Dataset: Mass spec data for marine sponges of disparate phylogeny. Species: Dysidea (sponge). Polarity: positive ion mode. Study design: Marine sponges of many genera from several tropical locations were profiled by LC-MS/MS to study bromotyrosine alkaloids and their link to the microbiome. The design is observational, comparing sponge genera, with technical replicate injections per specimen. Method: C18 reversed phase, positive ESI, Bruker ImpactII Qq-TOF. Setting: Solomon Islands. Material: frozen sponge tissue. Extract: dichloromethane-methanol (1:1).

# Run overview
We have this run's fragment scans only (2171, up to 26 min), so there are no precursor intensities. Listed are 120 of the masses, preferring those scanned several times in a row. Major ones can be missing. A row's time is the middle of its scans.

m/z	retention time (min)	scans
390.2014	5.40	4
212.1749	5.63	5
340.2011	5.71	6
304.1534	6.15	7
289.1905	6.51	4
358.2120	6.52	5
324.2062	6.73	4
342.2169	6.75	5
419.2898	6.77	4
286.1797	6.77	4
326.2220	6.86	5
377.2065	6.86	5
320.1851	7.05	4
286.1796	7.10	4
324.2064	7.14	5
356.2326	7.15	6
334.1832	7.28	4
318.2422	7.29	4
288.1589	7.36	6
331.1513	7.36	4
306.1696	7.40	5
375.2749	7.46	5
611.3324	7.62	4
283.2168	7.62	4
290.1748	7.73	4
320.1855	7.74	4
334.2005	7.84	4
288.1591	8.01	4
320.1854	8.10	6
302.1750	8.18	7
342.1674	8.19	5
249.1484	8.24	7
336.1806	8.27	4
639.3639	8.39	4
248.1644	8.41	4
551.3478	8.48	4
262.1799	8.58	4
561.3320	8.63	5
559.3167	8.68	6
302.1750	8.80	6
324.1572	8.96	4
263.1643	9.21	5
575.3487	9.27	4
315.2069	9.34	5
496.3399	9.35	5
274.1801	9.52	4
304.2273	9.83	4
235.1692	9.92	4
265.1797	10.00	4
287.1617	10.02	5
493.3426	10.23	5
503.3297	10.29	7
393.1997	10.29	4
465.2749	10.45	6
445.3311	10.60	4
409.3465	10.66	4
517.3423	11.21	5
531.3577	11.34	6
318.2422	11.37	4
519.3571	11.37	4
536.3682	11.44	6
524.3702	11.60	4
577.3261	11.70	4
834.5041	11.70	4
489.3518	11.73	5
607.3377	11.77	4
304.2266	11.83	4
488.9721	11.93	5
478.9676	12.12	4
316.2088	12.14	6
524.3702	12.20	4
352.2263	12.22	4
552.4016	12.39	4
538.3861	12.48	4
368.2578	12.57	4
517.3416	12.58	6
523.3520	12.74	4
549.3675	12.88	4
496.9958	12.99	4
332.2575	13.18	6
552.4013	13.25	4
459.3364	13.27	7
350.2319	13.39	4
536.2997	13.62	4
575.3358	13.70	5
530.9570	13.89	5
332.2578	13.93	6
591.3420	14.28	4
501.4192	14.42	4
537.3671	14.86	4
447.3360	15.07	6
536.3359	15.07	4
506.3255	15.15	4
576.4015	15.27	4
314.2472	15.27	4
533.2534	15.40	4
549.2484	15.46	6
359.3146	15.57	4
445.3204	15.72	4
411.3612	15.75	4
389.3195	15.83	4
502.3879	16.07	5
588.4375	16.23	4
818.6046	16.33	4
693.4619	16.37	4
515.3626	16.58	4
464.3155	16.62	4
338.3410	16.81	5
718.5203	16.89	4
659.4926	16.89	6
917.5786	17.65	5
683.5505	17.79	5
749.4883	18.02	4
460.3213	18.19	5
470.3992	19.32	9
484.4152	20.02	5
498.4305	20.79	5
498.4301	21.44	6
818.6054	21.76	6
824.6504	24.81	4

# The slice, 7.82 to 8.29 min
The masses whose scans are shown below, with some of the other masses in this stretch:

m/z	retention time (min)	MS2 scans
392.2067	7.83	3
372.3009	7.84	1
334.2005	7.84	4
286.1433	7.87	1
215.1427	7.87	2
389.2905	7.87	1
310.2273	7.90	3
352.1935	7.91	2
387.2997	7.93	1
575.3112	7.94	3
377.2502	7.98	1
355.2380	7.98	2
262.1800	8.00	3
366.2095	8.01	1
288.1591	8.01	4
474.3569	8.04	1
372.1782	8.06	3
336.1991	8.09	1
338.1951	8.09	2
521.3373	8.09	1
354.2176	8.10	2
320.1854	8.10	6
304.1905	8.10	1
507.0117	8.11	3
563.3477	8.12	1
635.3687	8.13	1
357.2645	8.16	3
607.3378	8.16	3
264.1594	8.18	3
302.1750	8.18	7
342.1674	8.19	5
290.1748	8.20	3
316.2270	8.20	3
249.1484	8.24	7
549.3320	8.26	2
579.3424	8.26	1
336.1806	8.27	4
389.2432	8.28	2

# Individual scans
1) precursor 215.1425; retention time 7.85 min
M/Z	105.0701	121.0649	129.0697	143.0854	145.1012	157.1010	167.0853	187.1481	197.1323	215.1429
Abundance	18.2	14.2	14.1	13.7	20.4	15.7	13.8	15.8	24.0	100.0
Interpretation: Composition C15H19O+; not identified further. Confidence 1.00.
Peak assignments: 215.1429 C15H19O+ precursor | 197.1323 C15H17+ | 187.1481 C14H19+ | 167.0853 C13H11+ | 157.1010 C12H13+ | 145.1012 C11H13+ | 143.0854 C11H11+ | 129.0697 C10H9+ | 121.0649 C8H9O+ | 105.0701 C8H9+

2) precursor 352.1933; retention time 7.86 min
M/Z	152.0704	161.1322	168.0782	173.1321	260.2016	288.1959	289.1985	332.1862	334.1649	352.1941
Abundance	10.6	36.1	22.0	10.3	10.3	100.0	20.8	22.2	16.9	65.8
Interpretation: Ion formula probably C19H30NO3S+. Confidence 0.58.
Peak assignments: 352.1941 C19H30NO3S+ precursor | 288.1959 C18H26NO2+ | 260.2016 C17H26NO+ | 173.1321 C13H17+ | 168.0782 C9H12O3+• | 161.1322 C12H17+ | 152.0704 C8H10NO2+

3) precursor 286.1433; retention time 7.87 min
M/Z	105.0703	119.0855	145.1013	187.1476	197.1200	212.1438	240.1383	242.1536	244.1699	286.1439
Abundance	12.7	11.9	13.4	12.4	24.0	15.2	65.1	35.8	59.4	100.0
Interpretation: Composition C17H20NO3+; not identified further. Confidence 0.99.
Peak assignments: 286.1439 C17H20NO3+ precursor | 242.1536 C16H20NO+ | 240.1383 C16H18NO+ | 212.1438 C15H18N+ | 197.1200 C14H15N+• | 187.1476 C14H19+ | 145.1013 C11H13+ | 119.0855 C9H11+ | 105.0703 C8H9+

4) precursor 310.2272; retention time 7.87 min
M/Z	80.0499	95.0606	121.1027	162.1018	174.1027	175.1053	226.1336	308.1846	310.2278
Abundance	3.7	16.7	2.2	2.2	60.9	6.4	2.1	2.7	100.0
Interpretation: Ion formula probably C20H28N3+. Confidence 0.63.
Peak assignments: 310.2278 C20H28N3+ precursor | 174.1027 C10H12N3+ | 95.0606 C5H7N2+ | 80.0499 C5H6N+

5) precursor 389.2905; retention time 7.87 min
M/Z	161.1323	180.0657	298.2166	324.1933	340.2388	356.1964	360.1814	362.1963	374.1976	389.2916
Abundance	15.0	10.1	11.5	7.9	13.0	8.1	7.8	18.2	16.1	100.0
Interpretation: Fragments with one fitting formula: 161.1323 C12H17+.

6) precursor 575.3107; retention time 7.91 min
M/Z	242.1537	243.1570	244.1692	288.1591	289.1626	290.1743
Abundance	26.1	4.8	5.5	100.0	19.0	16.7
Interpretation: Ion formula probably C34H43N2O6+. Confidence 0.61.
Peak assignments: 290.1743 C17H24NO3+ | 288.1591 C17H22NO3+ | 244.1692 C16H22NO+ | 242.1537 C16H20NO+

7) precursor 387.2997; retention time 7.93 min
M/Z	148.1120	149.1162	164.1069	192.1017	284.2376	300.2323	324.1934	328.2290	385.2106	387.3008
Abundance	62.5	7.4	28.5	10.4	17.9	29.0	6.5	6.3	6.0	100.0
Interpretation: Ranked ion formulas (unconfirmed): C24H39N2O2+ 0.61. If right, neutral C24H38N2O2, [M+H]+. Assuming C24H39N2O2+: peaks explained: 300.2323 C20H30NO+, 284.2376 C20H30N+, 192.1017 C11H14NO2+, 164.1069 C10H14NO+, 148.1120 C10H14N+.

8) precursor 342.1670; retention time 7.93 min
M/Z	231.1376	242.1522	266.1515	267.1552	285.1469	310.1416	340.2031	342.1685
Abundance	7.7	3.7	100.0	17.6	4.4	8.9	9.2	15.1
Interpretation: Ion C18H25NNaO4+, likely [M+Na]+ of C18H25NO4; structure open. Confidence 0.73.
Peak assignments: 342.1685 C18H25NNaO4+ precursor | 310.1416 C17H21NNaO3+ | 285.1469 C16H22NaO3+ | 266.1515 C16H21NNaO+ | 231.1376 C15H19O2+

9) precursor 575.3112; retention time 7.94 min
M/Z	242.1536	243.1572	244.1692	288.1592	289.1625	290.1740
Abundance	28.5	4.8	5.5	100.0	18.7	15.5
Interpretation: Ion formula probably C34H43N2O6+. Confidence 0.61.
Peak assignments: 290.1740 C17H24NO3+ | 288.1592 C17H22NO3+ | 244.1692 C16H22NO+ | 242.1536 C16H20NO+

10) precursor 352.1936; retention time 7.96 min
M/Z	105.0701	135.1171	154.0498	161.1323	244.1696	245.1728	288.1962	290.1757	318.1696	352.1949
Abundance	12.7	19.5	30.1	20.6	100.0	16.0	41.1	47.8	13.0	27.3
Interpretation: Ion formula probably C19H30NO3S+. Confidence 0.53.
Peak assignments: 352.1949 C19H30NO3S+ precursor | 290.1757 C17H24NO3+ | 288.1962 C18H26NO2+ | 244.1696 C16H22NO+ | 161.1323 C12H17+ | 154.0498 C7H8NO3+ | 105.0701 C8H9+

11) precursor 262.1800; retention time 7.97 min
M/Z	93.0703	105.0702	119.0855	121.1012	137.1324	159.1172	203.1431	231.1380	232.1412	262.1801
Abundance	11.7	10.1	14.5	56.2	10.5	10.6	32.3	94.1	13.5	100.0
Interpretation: Composition C16H24NO2+; not identified further. Confidence 0.99.
Peak assignments: 262.1801 C16H24NO2+ precursor | 231.1380 C15H19O2+ | 203.1431 C14H19O+ | 159.1172 C12H15+ | 137.1324 C10H17+ | 119.0855 C9H11+ | 105.0702 C8H9+ | 93.0703 C7H9+

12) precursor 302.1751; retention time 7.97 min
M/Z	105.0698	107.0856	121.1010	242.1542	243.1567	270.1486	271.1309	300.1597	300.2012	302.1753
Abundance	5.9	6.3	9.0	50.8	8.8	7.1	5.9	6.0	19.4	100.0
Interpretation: Ion formula probably C18H24NO3+. Confidence 0.52.
Peak assignments: 302.1753 C18H24NO3+ precursor | 270.1486 C17H20NO2+ | 242.1542 C16H20NO+ | 107.0856 C8H11+ | 105.0698 C8H9+

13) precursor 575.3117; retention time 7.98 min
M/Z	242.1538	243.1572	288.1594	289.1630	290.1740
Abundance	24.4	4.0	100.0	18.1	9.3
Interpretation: Ion formula probably C34H43N2O6+. Confidence 0.61.
Peak assignments: 290.1740 C17H24NO3+ | 288.1594 C17H22NO3+ | 242.1538 C16H20NO+

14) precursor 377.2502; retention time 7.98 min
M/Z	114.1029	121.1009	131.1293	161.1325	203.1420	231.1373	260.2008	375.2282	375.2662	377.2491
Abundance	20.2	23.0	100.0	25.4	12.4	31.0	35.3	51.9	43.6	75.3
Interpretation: Fragments with one fitting formula: 161.1325 C12H17+, 131.1293 C5H15N4+.

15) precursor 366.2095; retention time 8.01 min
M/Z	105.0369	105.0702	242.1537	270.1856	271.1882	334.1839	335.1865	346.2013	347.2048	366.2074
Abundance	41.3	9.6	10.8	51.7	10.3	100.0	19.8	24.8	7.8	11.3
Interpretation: Losses from the precursor: CH4O to 334.1839. Ranked ion formulas (unconfirmed): C20H32NO3S+ 0.58. If right, neutral C20H31NO3S, [M+H]+. Assuming C20H32NO3S+: fragment formulas: 334.1839 C19H28NO2S+, 270.1856 C18H24NO+, 242.1537 C16H20NO+, 105.0702 C8H9+, 105.0369 C4H9OS+.

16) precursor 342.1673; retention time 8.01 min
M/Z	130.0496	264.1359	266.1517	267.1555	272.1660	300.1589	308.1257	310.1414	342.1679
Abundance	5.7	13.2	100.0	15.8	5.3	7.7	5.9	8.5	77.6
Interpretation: Ion C18H25NNaO4+, likely [M+Na]+ of C18H25NO4; structure open. Confidence 0.71.
Peak assignments: 342.1679 C18H25NNaO4+ precursor | 310.1414 C17H21NNaO3+ | 300.1589 C18H22NO3+ | 266.1517 C16H21NNaO+ | 264.1359 C16H19NNaO+ | 130.0496 C5H8NO3+

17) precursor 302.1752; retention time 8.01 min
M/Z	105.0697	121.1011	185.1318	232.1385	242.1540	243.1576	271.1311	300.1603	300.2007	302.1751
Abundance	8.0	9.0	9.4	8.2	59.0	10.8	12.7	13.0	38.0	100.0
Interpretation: Ion formula probably C18H24NO3+.

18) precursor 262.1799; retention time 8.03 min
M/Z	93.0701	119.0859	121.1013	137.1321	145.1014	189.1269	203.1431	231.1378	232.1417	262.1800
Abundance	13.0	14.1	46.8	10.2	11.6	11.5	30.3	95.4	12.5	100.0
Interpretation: Composition C16H24NO2+; not identified further. Confidence 0.99.
Peak assignments: 262.1800 C16H24NO2+ precursor | 231.1378 C15H19O2+ | 203.1431 C14H19O+ | 189.1269 C13H17O+ | 145.1014 C11H13+ | 137.1321 C10H17+ | 119.0859 C9H11+ | 93.0701 C7H9+

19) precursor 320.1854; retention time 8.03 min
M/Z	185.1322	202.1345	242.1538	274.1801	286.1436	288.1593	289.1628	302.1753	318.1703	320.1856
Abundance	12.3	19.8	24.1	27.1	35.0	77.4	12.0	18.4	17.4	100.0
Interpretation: Composition C18H26NO4+; not identified further. Confidence 1.00.
Peak assignments: 320.1856 C18H26NO4+ precursor | 302.1753 C18H24NO3+ | 288.1593 C17H22NO3+ | 286.1436 C17H20NO3+ | 274.1801 C17H24NO2+ | 242.1538 C16H20NO+ | 202.1345 C14H18O+• | 185.1322 C14H17+

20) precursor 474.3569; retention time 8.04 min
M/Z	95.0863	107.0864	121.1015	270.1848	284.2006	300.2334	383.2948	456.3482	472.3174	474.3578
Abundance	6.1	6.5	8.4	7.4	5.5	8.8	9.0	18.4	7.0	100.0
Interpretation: Composition C29H48NO4+; not identified further. Confidence 0.99.
Peak assignments: 474.3578 C29H48NO4+ precursor | 456.3482 C29H46NO3+ | 383.2948 C26H39O2+ | 284.2006 C19H26NO+ | 270.1848 C18H24NO+ | 107.0864 C8H11+ | 95.0863 C7H11+

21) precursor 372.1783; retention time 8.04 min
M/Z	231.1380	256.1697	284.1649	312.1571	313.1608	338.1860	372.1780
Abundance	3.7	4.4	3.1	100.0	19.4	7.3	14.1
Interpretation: Ion formula probably C19H27NNaO5+. This ion alone may not settle the call. Confidence 0.74.
Peak assignments: 372.1780 C19H27NNaO5+ precursor | 312.1571 C17H23NNaO3+ | 256.1697 C17H22NO+

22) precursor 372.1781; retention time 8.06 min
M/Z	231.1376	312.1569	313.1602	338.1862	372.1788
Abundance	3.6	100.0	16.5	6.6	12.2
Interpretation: Composition C19H27NNaO5+; not identified further. This ion alone may not settle the call. Confidence 0.92.
Peak assignments: 372.1788 C19H27NNaO5+ precursor | 312.1569 C17H23NNaO3+

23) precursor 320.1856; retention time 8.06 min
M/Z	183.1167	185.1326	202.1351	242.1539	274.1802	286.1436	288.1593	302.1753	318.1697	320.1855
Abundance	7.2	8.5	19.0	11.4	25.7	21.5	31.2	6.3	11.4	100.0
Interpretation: Composition C18H26NO4+; not identified further. Confidence 1.00.
Peak assignments: 320.1855 C18H26NO4+ precursor | 302.1753 C18H24NO3+ | 288.1593 C17H22NO3+ | 286.1436 C17H20NO3+ | 274.1802 C17H24NO2+ | 242.1539 C16H20NO+ | 202.1351 C14H18O+• | 185.1326 C14H17+ | 183.1167 C14H15+

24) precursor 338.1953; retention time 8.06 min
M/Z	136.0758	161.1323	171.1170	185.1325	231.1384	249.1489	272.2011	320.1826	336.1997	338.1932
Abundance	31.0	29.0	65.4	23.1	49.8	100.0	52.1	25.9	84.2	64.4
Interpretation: Fragments with one fitting formula: 171.1170 C13H15+, 161.1323 C12H17+, 136.0758 C8H10NO+. Possible markers: 136.0758 (tyrosine immonium).

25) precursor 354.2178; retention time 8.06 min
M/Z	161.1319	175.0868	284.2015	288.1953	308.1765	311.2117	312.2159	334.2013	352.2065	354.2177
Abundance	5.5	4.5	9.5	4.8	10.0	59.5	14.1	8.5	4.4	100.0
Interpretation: Losses from the precursor: HNCO to 311.2117, C2H6O to 308.1765. Fragments with one fitting formula: 161.1319 C12H17+. Ranked ion formulas (unconfirmed): C21H28N3O2+ 0.26.

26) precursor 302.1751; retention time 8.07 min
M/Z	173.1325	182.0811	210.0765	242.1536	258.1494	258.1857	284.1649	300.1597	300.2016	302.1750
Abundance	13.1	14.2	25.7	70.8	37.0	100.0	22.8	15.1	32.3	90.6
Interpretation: Ion formula probably C18H24NO3+. Confidence 0.82.
Peak assignments: 302.1750 C18H24NO3+ precursor | 284.1649 C18H22NO2+ | 258.1857 C17H24NO+ | 258.1494 C16H20NO2+ | 242.1536 C16H20NO+ | 182.0811 C9H12NO3+ | 173.1325 C13H17+

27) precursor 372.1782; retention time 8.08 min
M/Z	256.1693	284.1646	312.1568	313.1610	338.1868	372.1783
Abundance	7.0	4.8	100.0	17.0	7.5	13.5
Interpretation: Ion formula probably C19H27NNaO5+. This ion alone may not settle the call. Confidence 0.84.
Peak assignments: 372.1783 C19H27NNaO5+ precursor | 312.1568 C17H23NNaO3+ | 284.1646 C18H22NO2+ | 256.1693 C17H22NO+

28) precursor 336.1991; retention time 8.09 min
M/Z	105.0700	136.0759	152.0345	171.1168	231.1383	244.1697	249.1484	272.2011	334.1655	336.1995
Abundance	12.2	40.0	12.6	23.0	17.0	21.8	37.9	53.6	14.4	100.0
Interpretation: Fragments with one fitting formula: 171.1168 C13H15+, 136.0759 C8H10NO+, 105.0700 C8H9+. Possible markers: 136.0759 (tyrosine immonium).

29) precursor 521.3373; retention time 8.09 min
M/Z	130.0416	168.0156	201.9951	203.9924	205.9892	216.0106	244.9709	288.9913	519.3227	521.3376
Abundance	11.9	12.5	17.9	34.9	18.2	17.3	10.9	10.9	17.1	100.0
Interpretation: No annotation.

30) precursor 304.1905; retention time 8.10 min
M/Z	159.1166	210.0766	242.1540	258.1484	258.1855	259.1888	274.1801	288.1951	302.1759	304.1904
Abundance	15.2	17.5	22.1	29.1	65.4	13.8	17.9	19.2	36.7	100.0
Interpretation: Composition C18H26NO3+; not identified further. Confidence 1.00.
Peak assignments: 304.1904 C18H26NO3+ precursor | 274.1801 C17H24NO2+ | 258.1855 C17H24NO+ | 258.1484 C16H20NO2+ | 242.1540 C16H20NO+ | 159.1166 C12H15+

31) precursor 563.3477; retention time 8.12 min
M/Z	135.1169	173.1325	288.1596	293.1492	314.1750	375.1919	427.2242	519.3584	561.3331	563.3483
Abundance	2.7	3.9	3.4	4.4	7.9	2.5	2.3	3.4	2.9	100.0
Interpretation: Losses from the precursor: CO2 to 519.3584. Ranked ion formulas (unconfirmed): C34H47N2O5+ 0.69. Assuming C34H47N2O5+: fragments: 519.3584 C33H47N2O3+, 427.2242 C24H31N2O5+, 375.1919 C20H27N2O5+, 314.1750 C19H24NO3+, 293.1492 C15H21N2O4+, 288.1596 C17H22NO3+, 173.1325 C13H17+.

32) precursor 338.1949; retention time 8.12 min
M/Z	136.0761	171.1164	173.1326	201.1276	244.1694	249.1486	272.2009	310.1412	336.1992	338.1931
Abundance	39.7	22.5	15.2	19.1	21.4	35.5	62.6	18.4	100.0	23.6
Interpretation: Ion formula probably C18H28NO5+. Confidence 0.77.
Peak assignments: 338.1931 C18H28NO5+ precursor | 249.1486 C15H21O3+ | 244.1694 C16H22NO+ | 201.1276 C14H17O+ | 173.1326 C13H17+ | 171.1164 C13H15+ | 136.0761 C8H10NO+

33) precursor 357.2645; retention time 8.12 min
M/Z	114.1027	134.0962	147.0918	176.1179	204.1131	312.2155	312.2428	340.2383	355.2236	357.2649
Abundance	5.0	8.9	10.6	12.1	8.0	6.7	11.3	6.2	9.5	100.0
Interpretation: Losses from the precursor: NH3 to 340.2383, CH3NO to 312.2428. Ranked ion formulas (unconfirmed): C21H33N4O+ 0.87. If right, neutral C21H32N4O, [M+H]+. Assuming C21H33N4O+: fragments: 340.2383 C21H30N3O+, 312.2428 C20H30N3+, 204.1131 C11H14N3O+, 176.1179 C10H14N3+, 147.0918 C9H11N2+, 134.0962 C9H12N+, 114.1027 C5H12N3+.

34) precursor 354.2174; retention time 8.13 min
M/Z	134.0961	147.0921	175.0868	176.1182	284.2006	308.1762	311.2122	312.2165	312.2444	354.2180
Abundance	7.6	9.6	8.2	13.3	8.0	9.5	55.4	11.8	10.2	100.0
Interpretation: Losses from the precursor: HNCO to 311.2122, C2H6O to 308.1762. Fragments with one fitting formula: 147.0921 C9H11N2+, 134.0961 C9H12N+. Ranked ion formulas (unconfirmed): C21H28N3O2+ 0.34.

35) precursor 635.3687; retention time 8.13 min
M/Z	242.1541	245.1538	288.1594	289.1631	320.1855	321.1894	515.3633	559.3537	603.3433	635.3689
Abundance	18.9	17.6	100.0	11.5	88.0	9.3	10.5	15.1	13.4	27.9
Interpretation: Losses from the precursor: CH4O to 603.3433. Ranked ion formulas (unconfirmed): C37H51N2O7+ 0.12.

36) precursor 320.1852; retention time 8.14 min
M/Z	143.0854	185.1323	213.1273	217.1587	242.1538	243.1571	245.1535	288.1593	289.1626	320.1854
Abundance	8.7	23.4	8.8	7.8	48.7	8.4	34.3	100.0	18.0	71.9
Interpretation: Composition C18H26NO4+; not identified further. Confidence 1.00.
Peak assignments: 320.1854 C18H26NO4+ precursor | 288.1593 C17H22NO3+ | 245.1535 C16H21O2+ | 242.1538 C16H20NO+ | 217.1587 C15H21O+ | 213.1273 C15H17O+ | 185.1323 C14H17+ | 143.0854 C11H11+

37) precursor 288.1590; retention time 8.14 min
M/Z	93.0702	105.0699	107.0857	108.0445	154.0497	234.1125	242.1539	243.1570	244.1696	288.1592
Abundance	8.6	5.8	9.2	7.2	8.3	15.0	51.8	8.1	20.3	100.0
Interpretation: Composition C17H22NO3+; not identified further. Confidence 1.00.
Peak assignments: 288.1592 C17H22NO3+ precursor | 244.1696 C16H22NO+ | 242.1539 C16H20NO+ | 234.1125 C13H16NO3+ | 154.0497 C7H8NO3+ | 108.0445 C6H6NO+ | 107.0857 C8H11+ | 105.0699 C8H9+ | 93.0702 C7H9+

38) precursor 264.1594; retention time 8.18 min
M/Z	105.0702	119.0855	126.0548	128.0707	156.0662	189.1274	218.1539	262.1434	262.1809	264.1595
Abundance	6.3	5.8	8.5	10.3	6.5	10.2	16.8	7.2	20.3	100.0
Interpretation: Ion C15H22NO3+, likely [M+H]+ of C15H21NO3; structure open. Confidence 0.94.
Peak assignments: 264.1595 C15H22NO3+ precursor | 218.1539 C14H20NO+ | 189.1274 C13H17O+ | 156.0662 C7H10NO3+ | 128.0707 C6H10NO2+ | 126.0548 C6H8NO2+ | 119.0855 C9H11+ | 105.0702 C8H9+

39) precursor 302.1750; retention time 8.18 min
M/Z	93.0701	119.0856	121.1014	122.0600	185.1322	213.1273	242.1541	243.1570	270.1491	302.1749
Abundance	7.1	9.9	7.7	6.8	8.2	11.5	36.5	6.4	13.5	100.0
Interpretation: Ion C18H24NO3+, likely [M+H]+ of C18H23NO3; structure open. Confidence 0.83.
Peak assignments: 302.1749 C18H24NO3+ precursor | 270.1491 C17H20NO2+ | 242.1541 C16H20NO+ | 213.1273 C15H17O+ | 185.1322 C14H17+ | 122.0600 C7H8NO+ | 119.0856 C9H11+ | 93.0701 C7H9+

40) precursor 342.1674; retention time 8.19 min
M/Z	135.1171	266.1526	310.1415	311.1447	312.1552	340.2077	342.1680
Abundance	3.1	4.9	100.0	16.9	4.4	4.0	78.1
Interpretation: Ion C18H25NNaO4+, likely [M+Na]+ of C18H25NO4; structure open. This ion alone may not settle the call. Confidence 0.88.
Peak assignments: 342.1680 C18H25NNaO4+ precursor | 310.1415 C17H21NNaO3+ | 266.1526 C16H21NNaO+

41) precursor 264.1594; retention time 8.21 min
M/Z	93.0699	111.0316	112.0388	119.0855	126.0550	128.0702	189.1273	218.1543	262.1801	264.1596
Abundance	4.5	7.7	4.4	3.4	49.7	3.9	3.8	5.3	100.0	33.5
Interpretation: Ion C15H22NO3+, likely [M+H]+ of C15H21NO3; structure open.

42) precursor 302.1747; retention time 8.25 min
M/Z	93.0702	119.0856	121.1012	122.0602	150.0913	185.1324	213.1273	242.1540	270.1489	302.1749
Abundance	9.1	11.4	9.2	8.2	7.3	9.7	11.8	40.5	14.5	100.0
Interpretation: Ion C18H24NO3+, likely [M+H]+ of C18H23NO3; structure open. Confidence 0.83.
Peak assignments: 302.1749 C18H24NO3+ precursor | 270.1489 C17H20NO2+ | 242.1540 C16H20NO+ | 213.1273 C15H17O+ | 185.1324 C14H17+ | 150.0913 C9H12NO+ | 122.0602 C7H8NO+ | 119.0856 C9H11+ | 93.0702 C7H9+

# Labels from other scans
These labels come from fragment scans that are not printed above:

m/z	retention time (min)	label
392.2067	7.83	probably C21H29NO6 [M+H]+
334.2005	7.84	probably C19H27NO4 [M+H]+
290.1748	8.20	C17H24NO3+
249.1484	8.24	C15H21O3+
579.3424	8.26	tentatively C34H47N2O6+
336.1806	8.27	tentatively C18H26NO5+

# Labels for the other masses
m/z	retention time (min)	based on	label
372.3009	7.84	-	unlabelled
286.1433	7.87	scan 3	C17H20NO3+
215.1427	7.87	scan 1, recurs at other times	C15H19O+ (perhaps background, or a peak's tail)
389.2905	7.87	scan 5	unlabelled
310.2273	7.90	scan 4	tentatively C20H28N3+
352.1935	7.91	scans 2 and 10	tentatively C19H30NO3S+
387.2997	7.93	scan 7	unlabelled
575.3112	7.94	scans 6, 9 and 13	tentatively C34H43N2O6+
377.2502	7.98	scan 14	unlabelled
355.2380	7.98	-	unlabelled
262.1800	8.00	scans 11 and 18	C16H24NO2+
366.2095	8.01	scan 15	unlabelled
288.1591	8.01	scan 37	C17H22NO3+
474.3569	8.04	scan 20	C29H48NO4+
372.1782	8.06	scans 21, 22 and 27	tentatively C19H27NNaO5+
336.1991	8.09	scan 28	unlabelled
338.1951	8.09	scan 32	tentatively C18H28NO5+
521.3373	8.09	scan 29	unlabelled
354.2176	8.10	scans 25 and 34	unlabelled
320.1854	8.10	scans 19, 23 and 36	C18H26NO4+
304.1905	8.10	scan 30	C18H26NO3+
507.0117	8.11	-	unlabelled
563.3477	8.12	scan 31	unlabelled
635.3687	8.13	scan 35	unlabelled
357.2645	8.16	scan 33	unlabelled
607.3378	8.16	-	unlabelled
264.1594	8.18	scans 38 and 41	probably C15H21NO3 [M+H]+
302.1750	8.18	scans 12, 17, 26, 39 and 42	probably C18H23NO3 [M+H]+
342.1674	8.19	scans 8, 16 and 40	probably C18H25NO4 [M+Na]+
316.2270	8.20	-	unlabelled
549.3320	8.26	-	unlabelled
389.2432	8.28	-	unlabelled